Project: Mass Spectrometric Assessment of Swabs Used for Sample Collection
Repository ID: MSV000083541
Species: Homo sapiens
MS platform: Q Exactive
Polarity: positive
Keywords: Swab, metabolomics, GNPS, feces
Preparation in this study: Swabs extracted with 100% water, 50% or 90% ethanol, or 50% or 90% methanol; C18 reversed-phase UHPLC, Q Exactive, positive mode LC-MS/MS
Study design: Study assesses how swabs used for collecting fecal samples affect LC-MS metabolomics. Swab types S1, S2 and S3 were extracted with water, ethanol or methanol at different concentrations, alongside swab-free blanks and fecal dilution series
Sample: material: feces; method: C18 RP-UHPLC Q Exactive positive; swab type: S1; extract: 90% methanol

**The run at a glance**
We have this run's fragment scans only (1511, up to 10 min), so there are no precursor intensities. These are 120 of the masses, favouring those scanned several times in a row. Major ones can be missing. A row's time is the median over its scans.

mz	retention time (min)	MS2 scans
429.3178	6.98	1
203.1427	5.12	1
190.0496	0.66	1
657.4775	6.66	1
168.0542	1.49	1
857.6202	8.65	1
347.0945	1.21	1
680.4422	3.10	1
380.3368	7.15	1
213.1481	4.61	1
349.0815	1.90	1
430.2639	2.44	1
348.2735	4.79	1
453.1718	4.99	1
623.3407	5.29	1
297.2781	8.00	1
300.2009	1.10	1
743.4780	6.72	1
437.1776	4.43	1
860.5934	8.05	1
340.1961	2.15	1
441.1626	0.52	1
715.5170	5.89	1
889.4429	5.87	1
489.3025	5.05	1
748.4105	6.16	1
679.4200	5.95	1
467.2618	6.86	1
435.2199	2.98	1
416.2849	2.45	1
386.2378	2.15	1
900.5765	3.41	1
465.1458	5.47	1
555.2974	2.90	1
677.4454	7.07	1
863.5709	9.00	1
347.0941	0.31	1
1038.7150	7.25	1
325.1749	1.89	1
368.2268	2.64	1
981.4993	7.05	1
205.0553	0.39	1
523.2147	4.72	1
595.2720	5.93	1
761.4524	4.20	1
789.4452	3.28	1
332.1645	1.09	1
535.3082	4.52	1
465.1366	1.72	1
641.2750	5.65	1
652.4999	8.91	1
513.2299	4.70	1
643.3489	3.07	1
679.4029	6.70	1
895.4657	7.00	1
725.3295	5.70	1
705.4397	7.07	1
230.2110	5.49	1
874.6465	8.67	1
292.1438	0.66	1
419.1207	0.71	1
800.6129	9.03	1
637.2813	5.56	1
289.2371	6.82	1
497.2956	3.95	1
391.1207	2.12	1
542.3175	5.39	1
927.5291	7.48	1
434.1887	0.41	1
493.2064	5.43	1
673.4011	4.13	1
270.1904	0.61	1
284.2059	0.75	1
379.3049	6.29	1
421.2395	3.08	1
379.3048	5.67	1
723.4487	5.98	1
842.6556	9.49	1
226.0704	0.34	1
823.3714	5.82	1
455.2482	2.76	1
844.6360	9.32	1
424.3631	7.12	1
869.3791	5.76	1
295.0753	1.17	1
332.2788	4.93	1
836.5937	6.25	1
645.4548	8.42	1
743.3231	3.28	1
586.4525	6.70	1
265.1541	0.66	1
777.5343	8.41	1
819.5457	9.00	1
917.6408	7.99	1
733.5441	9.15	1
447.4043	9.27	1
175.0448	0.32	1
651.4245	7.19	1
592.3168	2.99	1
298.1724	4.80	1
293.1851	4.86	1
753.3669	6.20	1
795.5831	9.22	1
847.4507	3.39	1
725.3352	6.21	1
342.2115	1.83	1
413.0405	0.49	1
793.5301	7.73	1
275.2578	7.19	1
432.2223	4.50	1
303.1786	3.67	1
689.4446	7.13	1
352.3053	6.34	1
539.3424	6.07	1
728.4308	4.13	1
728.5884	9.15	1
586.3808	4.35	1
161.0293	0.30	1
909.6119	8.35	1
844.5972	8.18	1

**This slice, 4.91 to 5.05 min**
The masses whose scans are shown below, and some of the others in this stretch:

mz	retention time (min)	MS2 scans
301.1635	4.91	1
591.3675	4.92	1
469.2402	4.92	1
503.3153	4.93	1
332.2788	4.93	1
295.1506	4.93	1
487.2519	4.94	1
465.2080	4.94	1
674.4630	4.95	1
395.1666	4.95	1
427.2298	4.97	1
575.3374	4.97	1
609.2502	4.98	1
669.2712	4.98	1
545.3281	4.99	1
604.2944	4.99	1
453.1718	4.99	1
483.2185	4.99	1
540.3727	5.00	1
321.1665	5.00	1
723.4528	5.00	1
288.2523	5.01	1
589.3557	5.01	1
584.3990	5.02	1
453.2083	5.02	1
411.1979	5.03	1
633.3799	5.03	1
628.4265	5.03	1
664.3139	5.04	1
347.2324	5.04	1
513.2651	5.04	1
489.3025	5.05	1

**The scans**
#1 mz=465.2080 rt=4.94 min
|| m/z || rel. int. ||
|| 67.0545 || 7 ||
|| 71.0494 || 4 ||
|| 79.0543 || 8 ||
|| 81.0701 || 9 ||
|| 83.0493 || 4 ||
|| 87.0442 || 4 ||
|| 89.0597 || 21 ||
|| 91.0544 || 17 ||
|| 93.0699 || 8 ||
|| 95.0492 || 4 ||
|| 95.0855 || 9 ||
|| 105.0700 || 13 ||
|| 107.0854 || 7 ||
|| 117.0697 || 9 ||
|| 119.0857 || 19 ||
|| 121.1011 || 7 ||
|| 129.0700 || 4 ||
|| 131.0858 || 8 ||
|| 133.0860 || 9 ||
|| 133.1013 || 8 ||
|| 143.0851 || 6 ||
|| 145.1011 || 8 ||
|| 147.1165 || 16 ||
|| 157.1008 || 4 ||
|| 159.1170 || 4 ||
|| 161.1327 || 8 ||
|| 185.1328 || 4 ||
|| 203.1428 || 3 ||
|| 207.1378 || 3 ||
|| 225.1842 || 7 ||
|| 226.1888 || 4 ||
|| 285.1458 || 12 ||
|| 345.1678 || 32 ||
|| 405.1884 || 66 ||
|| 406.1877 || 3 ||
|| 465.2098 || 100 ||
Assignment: Likely formula C22H34O9 ([M+Na]+, ion C22H34NaO9+).
Annotated peaks: 465.2098 C22H34NaO9+ precursor; 405.1884 C20H30NaO7+ (C2H4O2 lost); 345.1678 C18H26NaO5+; 285.1458 C16H22NaO3+; 225.1842 C14H25O2+; 207.1378 C13H19O2+; 203.1428 C14H19O+; 185.1328 C14H17+; 161.1327 C12H17+; 159.1170 C12H15+; 157.1008 C12H13+; 147.1165 C11H15+; 145.1011 C11H13+; 143.0851 C11H11+; 129.0700 C10H9+; 121.1011 C9H13+; 119.0857 C9H11+; 117.0697 C9H9+; 107.0854 C8H11+; 105.0700 C8H9+; 95.0855 C7H11+; 95.0492 C6H7O+; 93.0699 C7H9+; 91.0544 C7H7+; 89.0597 C4H9O2+; 87.0442 C4H7O2+; 83.0493 C5H7O+; 81.0701 C6H9+; 79.0543 C6H7+; 71.0494 C4H7O+; 67.0545 C5H7+

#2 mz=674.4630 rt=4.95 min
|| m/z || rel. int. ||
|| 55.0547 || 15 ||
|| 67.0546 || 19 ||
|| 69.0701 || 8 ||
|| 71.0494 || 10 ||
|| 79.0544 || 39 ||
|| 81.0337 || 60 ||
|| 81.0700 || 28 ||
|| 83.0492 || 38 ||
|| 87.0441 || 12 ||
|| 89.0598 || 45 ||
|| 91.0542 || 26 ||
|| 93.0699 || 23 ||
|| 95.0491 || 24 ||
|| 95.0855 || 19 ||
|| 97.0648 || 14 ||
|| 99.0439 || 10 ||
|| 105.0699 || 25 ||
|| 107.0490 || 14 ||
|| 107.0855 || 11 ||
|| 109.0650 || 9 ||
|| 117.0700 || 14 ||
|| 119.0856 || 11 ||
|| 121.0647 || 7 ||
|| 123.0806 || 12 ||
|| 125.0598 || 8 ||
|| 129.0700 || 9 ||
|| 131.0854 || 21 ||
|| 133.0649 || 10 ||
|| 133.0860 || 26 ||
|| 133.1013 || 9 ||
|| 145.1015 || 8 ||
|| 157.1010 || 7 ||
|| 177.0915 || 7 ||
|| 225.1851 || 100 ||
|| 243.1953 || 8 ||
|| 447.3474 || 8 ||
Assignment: Tentative composition C39H64NO8+. This spectrum alone may not be enough to confirm it.
Annotated peaks: 447.3474 C28H47O4+; 243.1953 C14H27O3+; 225.1851 C14H25O2+; 177.0915 C11H13O2+; 157.1010 C12H13+; 145.1015 C11H13+; 133.0649 C9H9O+; 129.0700 C10H9+; 125.0598 C7H9O2+; 123.0806 C8H11O+; 121.0647 C8H9O+; 119.0856 C9H11+; 117.0700 C9H9+; 109.0650 C7H9O+; 107.0855 C8H11+; 107.0490 C7H7O+; 105.0699 C8H9+; 99.0439 C5H7O2+; 97.0648 C6H9O+; 95.0855 C7H11+; 95.0491 C6H7O+; 93.0699 C7H9+; 91.0542 C7H7+; 87.0441 C4H7O2+; 83.0492 C5H7O+; 81.0700 C6H9+; 81.0337 C5H5O+; 79.0544 C6H7+; 71.0494 C4H7O+; 69.0701 C5H9+; 67.0546 C5H7+; 55.0547 C4H7+
Candidates for C39H60O8 [M+NH4]+, with the chance of each: CC(C)(C)c1cc(CCC(=O)OCC(CO)(CO)COC(=O)CCc2cc(C(C)(C)C)c(O)c(C(C)(C)C)c2)cc(C(C)(C)C)c1O: 0.42; none of these: 0.58

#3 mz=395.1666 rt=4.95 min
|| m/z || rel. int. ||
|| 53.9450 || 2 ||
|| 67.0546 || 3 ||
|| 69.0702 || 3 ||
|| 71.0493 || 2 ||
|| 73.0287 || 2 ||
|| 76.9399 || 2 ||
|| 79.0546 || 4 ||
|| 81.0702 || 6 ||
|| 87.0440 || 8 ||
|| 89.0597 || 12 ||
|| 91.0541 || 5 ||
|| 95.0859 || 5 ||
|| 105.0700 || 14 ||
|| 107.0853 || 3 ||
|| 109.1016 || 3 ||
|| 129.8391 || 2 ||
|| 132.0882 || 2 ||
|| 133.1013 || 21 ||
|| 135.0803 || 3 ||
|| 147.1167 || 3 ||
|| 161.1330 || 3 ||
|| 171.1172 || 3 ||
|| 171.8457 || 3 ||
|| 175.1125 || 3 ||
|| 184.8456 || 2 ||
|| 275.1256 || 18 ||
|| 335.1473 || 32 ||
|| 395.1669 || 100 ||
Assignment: Likely formula C18H28O8 ([M+Na]+, ion C18H28NaO8+).
Annotated peaks: 395.1669 C18H28NaO8+ precursor; 335.1473 C16H24NaO6+ (C2H4O2 lost); 275.1256 C14H20NaO4+; 175.1125 C12H15O+; 171.1172 C13H15+; 161.1330 C12H17+; 147.1167 C11H15+; 135.0803 C9H11O+; 109.1016 C8H13+; 107.0853 C8H11+; 105.0700 C8H9+; 95.0859 C7H11+; 91.0541 C7H7+; 89.0597 C4H9O2+; 87.0440 C4H7O2+; 81.0702 C6H9+; 79.0546 C6H7+; 73.0287 C3H5O2+; 71.0493 C4H7O+; 69.0702 C5H9+; 67.0546 C5H7+
Candidates for C18H28O8 [M+Na]+, with the chance of each: [2,4,5-tris(acetyloxymethyl)cyclohexyl]methyl acetate, CC(=O)OCC1CC(COC(C)=O)C(COC(C)=O)CC1COC(C)=O: 0.18; CC(=O)OC(C)CC(CC(CC1CCCC(=O)O1)OC(C)=O)OC(C)=O (in silico): 0.03; none of these: 0.79

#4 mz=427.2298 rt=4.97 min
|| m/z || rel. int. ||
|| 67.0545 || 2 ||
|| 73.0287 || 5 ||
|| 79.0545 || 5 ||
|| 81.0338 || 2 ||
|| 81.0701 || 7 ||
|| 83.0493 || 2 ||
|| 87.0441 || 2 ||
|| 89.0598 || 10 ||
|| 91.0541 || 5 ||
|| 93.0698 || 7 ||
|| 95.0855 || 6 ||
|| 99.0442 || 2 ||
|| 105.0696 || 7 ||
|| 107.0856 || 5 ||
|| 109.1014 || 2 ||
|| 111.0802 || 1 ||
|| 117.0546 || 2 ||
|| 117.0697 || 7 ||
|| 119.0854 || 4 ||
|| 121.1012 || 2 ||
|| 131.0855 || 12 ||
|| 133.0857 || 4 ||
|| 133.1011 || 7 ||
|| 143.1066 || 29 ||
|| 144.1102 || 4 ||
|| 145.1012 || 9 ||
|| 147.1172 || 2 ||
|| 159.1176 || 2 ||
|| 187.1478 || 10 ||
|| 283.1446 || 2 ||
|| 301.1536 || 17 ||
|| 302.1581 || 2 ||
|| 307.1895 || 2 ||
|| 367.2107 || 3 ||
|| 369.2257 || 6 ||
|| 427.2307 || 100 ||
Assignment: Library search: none. No formula scored well. Small ions: 147.1172 C11H15+, 145.1012 C11H13+, 143.1066 C8H15O2+, 121.1012 C9H13+, 119.0854 C9H11+, 117.0697 C9H9+, 117.0546 C5H9O3+, 111.0802 C7H11O+, 109.1014 C8H13+, 107.0856 C8H11+, 105.0696 C8H9+, 99.0442 C5H7O2+, 95.0855 C7H11+, 93.0698 C7H9+, 91.0541 C7H7+, 89.0598 C4H9O2+, 87.0441 C4H7O2+, 83.0493 C5H7O+, 81.0701 C6H9+, 81.0338 C5H5O+, 79.0545 C6H7+, 73.0287 C3H5O2+, 67.0545 C5H7+.

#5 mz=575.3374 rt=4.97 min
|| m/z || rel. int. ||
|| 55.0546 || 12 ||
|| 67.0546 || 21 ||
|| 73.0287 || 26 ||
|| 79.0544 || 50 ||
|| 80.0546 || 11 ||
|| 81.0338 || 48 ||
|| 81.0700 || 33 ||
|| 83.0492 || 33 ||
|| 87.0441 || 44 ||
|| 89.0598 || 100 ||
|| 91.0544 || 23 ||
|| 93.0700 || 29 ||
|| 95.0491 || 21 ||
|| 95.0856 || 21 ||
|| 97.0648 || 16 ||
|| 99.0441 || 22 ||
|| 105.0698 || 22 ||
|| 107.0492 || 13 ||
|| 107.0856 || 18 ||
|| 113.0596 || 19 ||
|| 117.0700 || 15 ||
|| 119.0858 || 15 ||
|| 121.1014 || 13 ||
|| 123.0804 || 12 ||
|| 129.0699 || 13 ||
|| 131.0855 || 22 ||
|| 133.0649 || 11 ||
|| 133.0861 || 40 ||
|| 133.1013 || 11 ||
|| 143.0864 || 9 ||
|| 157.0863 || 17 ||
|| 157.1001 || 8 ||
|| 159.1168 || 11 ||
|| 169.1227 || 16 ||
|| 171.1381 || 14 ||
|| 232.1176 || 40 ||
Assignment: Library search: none. No formula scored well. Small ions: 171.1381 C10H19O2+, 169.1227 C10H17O2+, 159.1168 C12H15+, 157.0863 C8H13O3+, 129.0699 C10H9+, 123.0804 C8H11O+, 121.1014 C9H13+, 119.0858 C9H11+, 117.0700 C9H9+, 113.0596 C6H9O2+, 107.0856 C8H11+, 107.0492 C7H7O+, 105.0698 C8H9+, 99.0441 C5H7O2+, 97.0648 C6H9O+, 95.0856 C7H11+, 95.0491 C6H7O+, 93.0700 C7H9+, 91.0544 C7H7+, 89.0598 C4H9O2+, 87.0441 C4H7O2+, 83.0492 C5H7O+, 81.0700 C6H9+, 81.0338 C5H5O+, 79.0544 C6H7+, 73.0287 C3H5O2+, 67.0546 C5H7+, 55.0546 C4H7+.

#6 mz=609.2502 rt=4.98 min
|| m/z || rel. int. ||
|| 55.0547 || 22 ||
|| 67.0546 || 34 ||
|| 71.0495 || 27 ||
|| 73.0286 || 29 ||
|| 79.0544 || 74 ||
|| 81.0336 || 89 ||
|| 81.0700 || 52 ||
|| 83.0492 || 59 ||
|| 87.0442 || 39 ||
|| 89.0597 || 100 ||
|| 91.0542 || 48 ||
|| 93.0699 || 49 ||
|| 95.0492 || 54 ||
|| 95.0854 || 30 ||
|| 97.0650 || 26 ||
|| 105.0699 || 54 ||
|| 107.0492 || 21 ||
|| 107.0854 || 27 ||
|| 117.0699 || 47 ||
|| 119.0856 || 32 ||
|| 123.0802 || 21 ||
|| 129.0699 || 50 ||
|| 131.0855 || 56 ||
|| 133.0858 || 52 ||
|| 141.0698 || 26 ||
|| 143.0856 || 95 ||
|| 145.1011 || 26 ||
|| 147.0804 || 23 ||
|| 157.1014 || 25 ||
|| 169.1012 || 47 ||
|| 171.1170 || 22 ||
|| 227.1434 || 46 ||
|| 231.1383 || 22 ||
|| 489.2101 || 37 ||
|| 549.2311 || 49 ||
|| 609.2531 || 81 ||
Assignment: Likely formula C28H42O13 ([M+Na]+, ion C28H42NaO13+).
Annotated peaks: 609.2531 C28H42NaO13+ precursor; 549.2311 C26H38NaO11+ (C2H4O2 lost); 231.1383 C15H19O2+; 227.1434 C16H19O+; 171.1170 C13H15+; 169.1012 C13H13+; 157.1014 C12H13+; 147.0804 C10H11O+; 145.1011 C11H13+; 143.0856 C11H11+; 141.0698 C11H9+; 129.0699 C10H9+; 123.0802 C8H11O+; 119.0856 C9H11+; 117.0699 C9H9+; 107.0854 C8H11+; 107.0492 C7H7O+; 105.0699 C8H9+; 97.0650 C6H9O+; 95.0854 C7H11+; 95.0492 C6H7O+; 93.0699 C7H9+; 91.0542 C7H7+; 89.0597 C4H9O2+; 87.0442 C4H7O2+; 83.0492 C5H7O+; 81.0700 C6H9+; 81.0336 C5H5O+; 79.0544 C6H7+; 73.0286 C3H5O2+; 71.0495 C4H7O+; 67.0546 C5H7+; 55.0547 C4H7+

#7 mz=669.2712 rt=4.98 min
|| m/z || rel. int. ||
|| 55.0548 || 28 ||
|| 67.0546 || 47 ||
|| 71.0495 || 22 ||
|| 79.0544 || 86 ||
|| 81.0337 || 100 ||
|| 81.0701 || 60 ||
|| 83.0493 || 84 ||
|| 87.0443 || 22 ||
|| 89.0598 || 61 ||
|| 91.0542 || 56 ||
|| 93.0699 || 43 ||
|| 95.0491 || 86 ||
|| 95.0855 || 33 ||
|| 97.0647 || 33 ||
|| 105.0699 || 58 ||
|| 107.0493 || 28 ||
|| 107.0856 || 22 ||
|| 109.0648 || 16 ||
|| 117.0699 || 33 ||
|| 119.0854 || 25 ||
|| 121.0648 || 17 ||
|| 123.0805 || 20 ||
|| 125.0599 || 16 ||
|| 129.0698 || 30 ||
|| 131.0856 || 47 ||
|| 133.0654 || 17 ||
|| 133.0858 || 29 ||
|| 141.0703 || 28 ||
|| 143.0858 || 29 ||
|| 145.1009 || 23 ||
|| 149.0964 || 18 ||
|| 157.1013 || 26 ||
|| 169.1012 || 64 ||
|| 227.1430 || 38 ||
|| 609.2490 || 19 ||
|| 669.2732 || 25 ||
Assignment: Likely formula C30H46O15 ([M+Na]+, ion C30H46NaO15+). Another ion of the same compound would help confirm this.
Annotated peaks: 669.2732 C30H46NaO15+ precursor; 227.1430 C16H19O+; 169.1012 C13H13+; 157.1013 C12H13+; 149.0964 C10H13O+; 145.1009 C11H13+; 143.0858 C11H11+; 141.0703 C11H9+; 133.0654 C9H9O+; 129.0698 C10H9+; 125.0599 C7H9O2+; 123.0805 C8H11O+; 121.0648 C8H9O+; 119.0854 C9H11+; 117.0699 C9H9+; 109.0648 C7H9O+; 107.0856 C8H11+; 107.0493 C7H7O+; 105.0699 C8H9+; 97.0647 C6H9O+; 95.0855 C7H11+; 95.0491 C6H7O+; 93.0699 C7H9+; 91.0542 C7H7+; 89.0598 C4H9O2+; 87.0443 C4H7O2+; 83.0493 C5H7O+; 81.0701 C6H9+; 81.0337 C5H5O+; 79.0544 C6H7+; 71.0495 C4H7O+; 67.0546 C5H7+; 55.0548 C4H7+

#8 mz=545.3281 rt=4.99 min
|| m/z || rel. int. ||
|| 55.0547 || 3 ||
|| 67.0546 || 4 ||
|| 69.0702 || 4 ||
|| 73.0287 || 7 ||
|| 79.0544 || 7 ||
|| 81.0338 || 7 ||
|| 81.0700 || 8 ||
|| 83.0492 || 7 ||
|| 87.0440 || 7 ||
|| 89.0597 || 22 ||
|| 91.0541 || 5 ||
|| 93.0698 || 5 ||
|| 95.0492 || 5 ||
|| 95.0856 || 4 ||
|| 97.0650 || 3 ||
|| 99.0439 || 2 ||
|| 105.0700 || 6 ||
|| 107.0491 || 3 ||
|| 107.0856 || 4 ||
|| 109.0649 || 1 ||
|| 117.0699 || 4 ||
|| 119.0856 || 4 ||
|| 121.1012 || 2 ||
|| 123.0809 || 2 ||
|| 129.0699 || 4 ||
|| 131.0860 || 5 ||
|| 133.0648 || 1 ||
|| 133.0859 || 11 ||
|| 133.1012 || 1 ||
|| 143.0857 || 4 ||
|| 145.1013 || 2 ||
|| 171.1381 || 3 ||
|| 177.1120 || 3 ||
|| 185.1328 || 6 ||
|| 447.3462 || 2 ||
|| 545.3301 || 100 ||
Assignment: Likely formula C26H50O10 ([M+Na]+, ion C26H50NaO10+). Another ion of the same compound would help confirm this.
Annotated peaks: 545.3301 C26H50NaO10+ precursor; 185.1328 C14H17+; 171.1381 C10H19O2+; 145.1013 C11H13+; 143.0857 C11H11+; 133.0648 C9H9O+; 129.0699 C10H9+; 123.0809 C8H11O+; 121.1012 C9H13+; 119.0856 C9H11+; 117.0699 C9H9+; 109.0649 C7H9O+; 107.0856 C8H11+; 107.0491 C7H7O+; 105.0700 C8H9+; 99.0439 C5H7O2+; 97.0650 C6H9O+; 95.0856 C7H11+; 95.0492 C6H7O+; 93.0698 C7H9+; 91.0541 C7H7+; 89.0597 C4H9O2+; 87.0440 C4H7O2+; 83.0492 C5H7O+; 81.0700 C6H9+; 81.0338 C5H5O+; 79.0544 C6H7+; 73.0287 C3H5O2+; 69.0702 C5H9+; 67.0546 C5H7+; 55.0547 C4H7+

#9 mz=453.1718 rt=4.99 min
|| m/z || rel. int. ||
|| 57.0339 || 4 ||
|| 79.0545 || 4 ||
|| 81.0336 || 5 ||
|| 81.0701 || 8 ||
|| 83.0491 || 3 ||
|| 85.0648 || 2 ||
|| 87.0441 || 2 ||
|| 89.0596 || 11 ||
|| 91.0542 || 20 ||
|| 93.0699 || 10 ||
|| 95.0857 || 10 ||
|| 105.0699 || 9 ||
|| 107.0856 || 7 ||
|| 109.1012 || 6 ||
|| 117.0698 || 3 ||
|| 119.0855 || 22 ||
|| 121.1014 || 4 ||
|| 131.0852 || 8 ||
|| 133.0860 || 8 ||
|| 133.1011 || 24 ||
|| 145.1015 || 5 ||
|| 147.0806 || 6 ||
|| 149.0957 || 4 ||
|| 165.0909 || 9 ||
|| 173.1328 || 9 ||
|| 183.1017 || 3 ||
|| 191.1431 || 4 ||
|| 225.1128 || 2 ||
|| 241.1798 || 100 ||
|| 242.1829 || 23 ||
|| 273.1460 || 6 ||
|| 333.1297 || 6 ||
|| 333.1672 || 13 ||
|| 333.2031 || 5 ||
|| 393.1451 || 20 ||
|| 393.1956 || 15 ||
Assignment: Likely formula C20H30O10 ([M+Na]+, ion C20H30NaO10+). This scan alone may not settle the call.
Annotated peaks: 333.1672 C17H26NaO5+; 333.1297 C16H22NaO6+; 273.1460 C15H22NaO3+; 241.1798 C14H25O3+; 191.1431 C13H19O+; 173.1328 C13H17+; 165.0909 C10H13O2+; 149.0957 C10H13O+; 147.0806 C10H11O+; 145.1015 C11H13+; 121.1014 C9H13+; 119.0855 C9H11+; 109.1012 C8H13+; 107.0856 C8H11+; 105.0699 C8H9+; 95.0857 C7H11+; 93.0699 C7H9+; 91.0542 C7H7+; 89.0596 C4H9O2+; 81.0701 C6H9+; 81.0336 C5H5O+; 79.0545 C6H7+; 57.0339 C3H5O+
Candidates for C20H30O10 [M+Na]+, with the chance of each: CC(=O)OC(C)CC(CC(CC1CC(OC(C)=O)CC(=O)O1)OC(C)=O)OC(C)=O: 0.16; CC(=O)OCC1C(COC(C)=O)C(COC(C)=O)C(COC(C)=O)C1COC(C)=O: 0.03; none of these: 0.81

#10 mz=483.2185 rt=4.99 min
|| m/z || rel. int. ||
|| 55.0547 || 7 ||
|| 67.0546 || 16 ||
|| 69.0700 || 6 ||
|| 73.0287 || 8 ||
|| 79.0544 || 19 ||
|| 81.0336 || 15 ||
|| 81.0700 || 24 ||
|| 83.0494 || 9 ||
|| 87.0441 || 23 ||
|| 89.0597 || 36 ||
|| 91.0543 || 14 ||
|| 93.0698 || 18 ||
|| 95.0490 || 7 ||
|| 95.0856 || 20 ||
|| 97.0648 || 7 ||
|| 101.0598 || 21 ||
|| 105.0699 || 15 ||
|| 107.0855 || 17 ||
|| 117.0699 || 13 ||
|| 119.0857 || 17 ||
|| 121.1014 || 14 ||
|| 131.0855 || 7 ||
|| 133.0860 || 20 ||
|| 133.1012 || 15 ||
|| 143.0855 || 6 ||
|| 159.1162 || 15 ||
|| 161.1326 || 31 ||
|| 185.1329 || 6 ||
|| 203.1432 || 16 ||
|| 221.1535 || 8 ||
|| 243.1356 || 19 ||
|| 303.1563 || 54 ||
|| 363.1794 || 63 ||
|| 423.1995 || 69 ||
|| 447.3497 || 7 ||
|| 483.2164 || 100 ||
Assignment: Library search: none. Ranked ion formulas (unconfirmed): C22H36NaO10+ 0.25. Neutral losses: C2H4O2 to 423.1995, C6H12O6 to 303.1563. Small ions: 161.1326 C12H17+, 143.0855 C11H11+, 121.1014 C9H13+, 119.0857 C9H11+, 117.0699 C9H9+, 107.0855 C8H11+, 105.0699 C8H9+, 101.0598 C5H9O2+, 97.0648 C6H9O+, 95.0856 C7H11+, 95.0490 C6H7O+, 93.0698 C7H9+, 91.0543 C7H7+, 89.0597 C4H9O2+, 87.0441 C4H7O2+, 83.0494 C5H7O+, 81.0700 C6H9+, 81.0336 C5H5O+, 79.0544 C6H7+, 73.0287 C3H5O2+, 69.0700 C5H9+, 67.0546 C5H7+, 55.0547 C4H7+.

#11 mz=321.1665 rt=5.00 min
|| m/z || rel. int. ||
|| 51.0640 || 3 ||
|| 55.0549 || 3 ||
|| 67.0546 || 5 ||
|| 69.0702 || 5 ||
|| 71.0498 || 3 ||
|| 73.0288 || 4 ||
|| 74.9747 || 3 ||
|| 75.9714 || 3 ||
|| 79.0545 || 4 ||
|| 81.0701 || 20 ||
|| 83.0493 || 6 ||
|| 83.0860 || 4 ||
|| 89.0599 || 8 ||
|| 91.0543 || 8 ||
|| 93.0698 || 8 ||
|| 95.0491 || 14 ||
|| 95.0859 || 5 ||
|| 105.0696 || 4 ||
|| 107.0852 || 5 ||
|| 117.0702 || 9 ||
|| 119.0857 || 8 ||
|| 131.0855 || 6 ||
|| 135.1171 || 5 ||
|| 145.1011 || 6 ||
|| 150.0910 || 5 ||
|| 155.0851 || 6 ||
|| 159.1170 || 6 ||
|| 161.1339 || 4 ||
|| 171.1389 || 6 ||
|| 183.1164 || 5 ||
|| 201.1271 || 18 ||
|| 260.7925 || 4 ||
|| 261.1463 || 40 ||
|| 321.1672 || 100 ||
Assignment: Likely formula C16H26O5 ([M+Na]+, ion C16H26NaO5+).
Annotated peaks: 321.1672 C16H26NaO5+ precursor; 261.1463 C14H22NaO3+ (C2H4O2 lost); 201.1271 C14H17O+; 183.1164 C14H15+; 171.1389 C10H19O2+; 159.1170 C12H15+; 155.0851 C12H11+; 145.1011 C11H13+; 135.1171 C10H15+; 119.0857 C9H11+; 117.0702 C9H9+; 107.0852 C8H11+; 105.0696 C8H9+; 95.0859 C7H11+; 95.0491 C6H7O+; 93.0698 C7H9+; 91.0543 C7H7+; 89.0599 C4H9O2+; 83.0860 C6H11+; 83.0493 C5H7O+; 81.0701 C6H9+; 79.0545 C6H7+; 73.0288 C3H5O2+; 71.0498 C4H7O+; 69.0702 C5H9+; 67.0546 C5H7+; 55.0549 C4H7+

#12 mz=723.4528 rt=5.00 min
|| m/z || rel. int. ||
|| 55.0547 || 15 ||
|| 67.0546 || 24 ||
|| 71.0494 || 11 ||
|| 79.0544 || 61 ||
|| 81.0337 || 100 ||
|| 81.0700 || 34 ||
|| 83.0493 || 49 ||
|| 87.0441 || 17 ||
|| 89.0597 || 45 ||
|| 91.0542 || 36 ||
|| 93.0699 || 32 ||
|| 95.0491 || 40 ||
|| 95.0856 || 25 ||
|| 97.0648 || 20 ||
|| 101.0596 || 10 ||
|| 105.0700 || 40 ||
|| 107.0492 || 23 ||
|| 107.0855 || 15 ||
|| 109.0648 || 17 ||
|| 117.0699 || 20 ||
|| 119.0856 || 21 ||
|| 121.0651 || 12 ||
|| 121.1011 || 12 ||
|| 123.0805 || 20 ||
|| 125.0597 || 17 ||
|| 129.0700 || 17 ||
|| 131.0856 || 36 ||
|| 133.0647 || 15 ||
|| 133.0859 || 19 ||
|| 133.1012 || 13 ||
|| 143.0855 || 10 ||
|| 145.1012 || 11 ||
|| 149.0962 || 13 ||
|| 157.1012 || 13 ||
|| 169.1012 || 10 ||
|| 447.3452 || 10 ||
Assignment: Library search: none. Ranked ion formulas (unconfirmed): C36H67O14+ 0.29. Small ions: 169.1012 C13H13+, 157.1012 C12H13+, 149.0962 C10H13O+, 145.1012 C11H13+, 143.0855 C11H11+, 129.0700 C10H9+, 125.0597 C7H9O2+, 123.0805 C8H11O+, 121.1011 C9H13+, 121.0651 C8H9O+, 119.0856 C9H11+, 117.0699 C9H9+, 109.0648 C7H9O+, 107.0855 C8H11+, 107.0492 C7H7O+, 105.0700 C8H9+, 101.0596 C5H9O2+, 97.0648 C6H9O+, 95.0856 C7H11+, 95.0491 C6H7O+, 93.0699 C7H9+, 91.0542 C7H7+, 89.0597 C4H9O2+, 87.0441 C4H7O2+, 83.0493 C5H7O+, 81.0700 C6H9+, 81.0337 C5H5O+, 79.0544 C6H7+, 71.0494 C4H7O+, 67.0546 C5H7+, 55.0547 C4H7+.

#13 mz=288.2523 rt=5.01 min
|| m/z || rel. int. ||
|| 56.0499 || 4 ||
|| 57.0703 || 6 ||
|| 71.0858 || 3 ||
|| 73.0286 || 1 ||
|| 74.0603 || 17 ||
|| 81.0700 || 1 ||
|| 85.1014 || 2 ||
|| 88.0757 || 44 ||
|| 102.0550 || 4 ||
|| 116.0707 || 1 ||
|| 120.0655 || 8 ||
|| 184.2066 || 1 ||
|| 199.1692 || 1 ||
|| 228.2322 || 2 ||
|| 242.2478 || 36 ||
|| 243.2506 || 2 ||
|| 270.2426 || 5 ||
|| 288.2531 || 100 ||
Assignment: Likely formula C16H33NO3 ([M+H]+, ion C16H34NO3+). Likely class: Carboxylic acids and derivatives.
Annotated peaks: 288.2531 C16H34NO3+ precursor; 270.2426 C16H32NO2+ (H2O lost); 242.2478 C15H32NO+ (CH2O2 lost); 228.2322 C14H30NO+ (C2H4O2 lost); 120.0655 C4H10NO3+; 102.0550 C4H8NO2+; 88.0757 C4H10NO+; 74.0603 C3H8NO+; 71.0858 C5H11+; 57.0703 C4H9+; 56.0499 C3H6N+
Candidates for C16H33NO3 [M+H]+, with the chance of each: 2-[dodecyl(2-hydroxyethyl)amino]acetic acid, CCCCCCCCCCCCN(CCO)CC(=O)O: 0.25; none of these: 0.75

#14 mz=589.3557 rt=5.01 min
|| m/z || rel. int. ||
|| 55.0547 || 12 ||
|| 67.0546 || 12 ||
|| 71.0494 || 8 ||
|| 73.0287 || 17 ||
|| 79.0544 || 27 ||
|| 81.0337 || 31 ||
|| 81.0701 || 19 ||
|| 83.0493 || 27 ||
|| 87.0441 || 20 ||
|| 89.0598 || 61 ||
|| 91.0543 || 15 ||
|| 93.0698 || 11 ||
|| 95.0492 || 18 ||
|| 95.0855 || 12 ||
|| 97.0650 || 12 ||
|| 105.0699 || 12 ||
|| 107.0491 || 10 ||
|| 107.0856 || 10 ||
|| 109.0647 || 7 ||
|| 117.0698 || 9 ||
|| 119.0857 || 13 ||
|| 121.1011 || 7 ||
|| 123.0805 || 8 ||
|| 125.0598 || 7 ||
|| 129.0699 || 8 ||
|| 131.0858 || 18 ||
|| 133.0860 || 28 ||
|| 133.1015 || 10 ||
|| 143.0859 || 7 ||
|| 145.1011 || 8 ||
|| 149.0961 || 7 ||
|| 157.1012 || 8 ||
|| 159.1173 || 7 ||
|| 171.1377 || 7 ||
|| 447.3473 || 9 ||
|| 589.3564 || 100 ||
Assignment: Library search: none. Ranked ion formulas (unconfirmed): C30H53O11+ 0.27. Small ions: 171.1377 C10H19O2+, 159.1173 C12H15+, 157.1012 C12H13+, 149.0961 C10H13O+, 145.1011 C11H13+, 143.0859 C11H11+, 129.0699 C10H9+, 125.0598 C7H9O2+, 123.0805 C8H11O+, 121.1011 C9H13+, 119.0857 C9H11+, 117.0698 C9H9+, 109.0647 C7H9O+, 107.0856 C8H11+, 107.0491 C7H7O+, 105.0699 C8H9+, 97.0650 C6H9O+, 95.0855 C7H11+, 95.0492 C6H7O+, 93.0698 C7H9+, 91.0543 C7H7+, 89.0598 C4H9O2+, 87.0441 C4H7O2+, 83.0493 C5H7O+, 81.0701 C6H9+, 81.0337 C5H5O+, 79.0544 C6H7+, 73.0287 C3H5O2+, 71.0494 C4H7O+, 67.0546 C5H7+, 55.0547 C4H7+.

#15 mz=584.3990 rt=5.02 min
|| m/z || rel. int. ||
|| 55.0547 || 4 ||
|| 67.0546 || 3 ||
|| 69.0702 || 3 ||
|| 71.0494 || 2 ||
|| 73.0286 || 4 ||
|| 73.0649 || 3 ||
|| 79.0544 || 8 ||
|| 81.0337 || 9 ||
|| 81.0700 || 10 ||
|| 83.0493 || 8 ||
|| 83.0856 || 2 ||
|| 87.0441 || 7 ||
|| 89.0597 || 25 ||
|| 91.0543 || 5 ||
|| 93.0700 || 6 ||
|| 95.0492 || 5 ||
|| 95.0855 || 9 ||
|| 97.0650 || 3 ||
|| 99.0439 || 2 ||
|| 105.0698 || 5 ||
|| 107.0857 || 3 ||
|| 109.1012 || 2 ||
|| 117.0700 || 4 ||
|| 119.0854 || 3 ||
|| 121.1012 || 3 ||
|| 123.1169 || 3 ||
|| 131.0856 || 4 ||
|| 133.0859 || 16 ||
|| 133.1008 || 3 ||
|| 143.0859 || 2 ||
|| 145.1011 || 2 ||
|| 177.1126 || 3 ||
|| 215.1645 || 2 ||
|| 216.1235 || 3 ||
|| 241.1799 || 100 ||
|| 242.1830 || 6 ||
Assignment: Likely formula C28H54O11 ([M+NH4]+, ion C28H58NO11+). This scan alone may not settle the call.
Annotated peaks: 241.1799 C14H25O3+; 117.0700 C9H9+; 105.0698 C8H9+; 95.0855 C7H11+; 95.0492 C6H7O+; 93.0700 C7H9+; 91.0543 C7H7+; 89.0597 C4H9O2+; 87.0441 C4H7O2+; 83.0493 C5H7O+; 81.0700 C6H9+; 81.0337 C5H5O+; 79.0544 C6H7+; 73.0286 C3H5O2+; 55.0547 C4H7+

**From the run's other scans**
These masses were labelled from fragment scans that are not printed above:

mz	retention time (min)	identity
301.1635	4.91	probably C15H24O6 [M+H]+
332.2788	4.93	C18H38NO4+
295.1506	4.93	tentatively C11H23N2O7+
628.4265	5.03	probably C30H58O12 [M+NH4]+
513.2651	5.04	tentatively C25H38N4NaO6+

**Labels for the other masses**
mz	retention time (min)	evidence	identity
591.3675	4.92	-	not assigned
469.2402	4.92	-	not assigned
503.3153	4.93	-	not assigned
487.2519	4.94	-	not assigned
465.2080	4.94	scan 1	probably C22H34O9 [M+Na]+
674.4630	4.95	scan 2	tentatively C39H64NO8+
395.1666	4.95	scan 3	probably C18H28O8 [M+Na]+
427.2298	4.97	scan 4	not assigned
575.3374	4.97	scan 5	not assigned
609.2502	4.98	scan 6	probably C28H42O13 [M+Na]+
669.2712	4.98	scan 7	probably C30H46O15 [M+Na]+
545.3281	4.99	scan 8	probably C26H50O10 [M+Na]+
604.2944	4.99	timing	probably [M+NH4]+ of the molecule that gives 609.2502 (C28H42O13)
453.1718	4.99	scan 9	probably C20H30O10 [M+Na]+
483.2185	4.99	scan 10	not assigned
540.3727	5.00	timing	probably [M+NH4]+ of the molecule that gives 545.3281 (C26H50O10)
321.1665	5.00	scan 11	probably C16H26O5 [M+Na]+
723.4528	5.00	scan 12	not assigned
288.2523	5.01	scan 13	probably C16H33NO3 [M+H]+
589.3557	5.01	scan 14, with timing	probably [M+Na]+ of the molecule that gives 584.3990 (C28H54O11)
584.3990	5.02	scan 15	probably C28H54O11 [M+NH4]+
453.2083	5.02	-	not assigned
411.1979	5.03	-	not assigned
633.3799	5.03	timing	probably [M+Na]+ of the molecule that gives 628.4265 (C30H58O12)
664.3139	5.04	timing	probably [M+NH4]+ of the molecule that gives 669.2712 (C30H46O15)
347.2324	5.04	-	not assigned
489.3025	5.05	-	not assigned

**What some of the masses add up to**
- At 4.98 min, 2 masses probably come from one molecule, C28H42O13: 609.2502 [M+Na]+ and 604.2944 [M+NH4]+.
- At 4.98 min, 2 masses probably come from one molecule, C30H46O15: 669.2712 [M+Na]+ and 664.3139 [M+NH4]+.
- At 4.99 min, 2 masses probably come from one molecule, C26H50O10: 545.3281 [M+Na]+ and 540.3727 [M+NH4]+.
- At 5.02 min, 2 masses probably come from one molecule, C28H54O11: 584.3990 [M+NH4]+ and 589.3557 [M+Na]+.
- At 5.03 min, 2 masses probably come from one molecule, C30H58O12: 628.4265 [M+NH4]+ and 633.3799 [M+Na]+.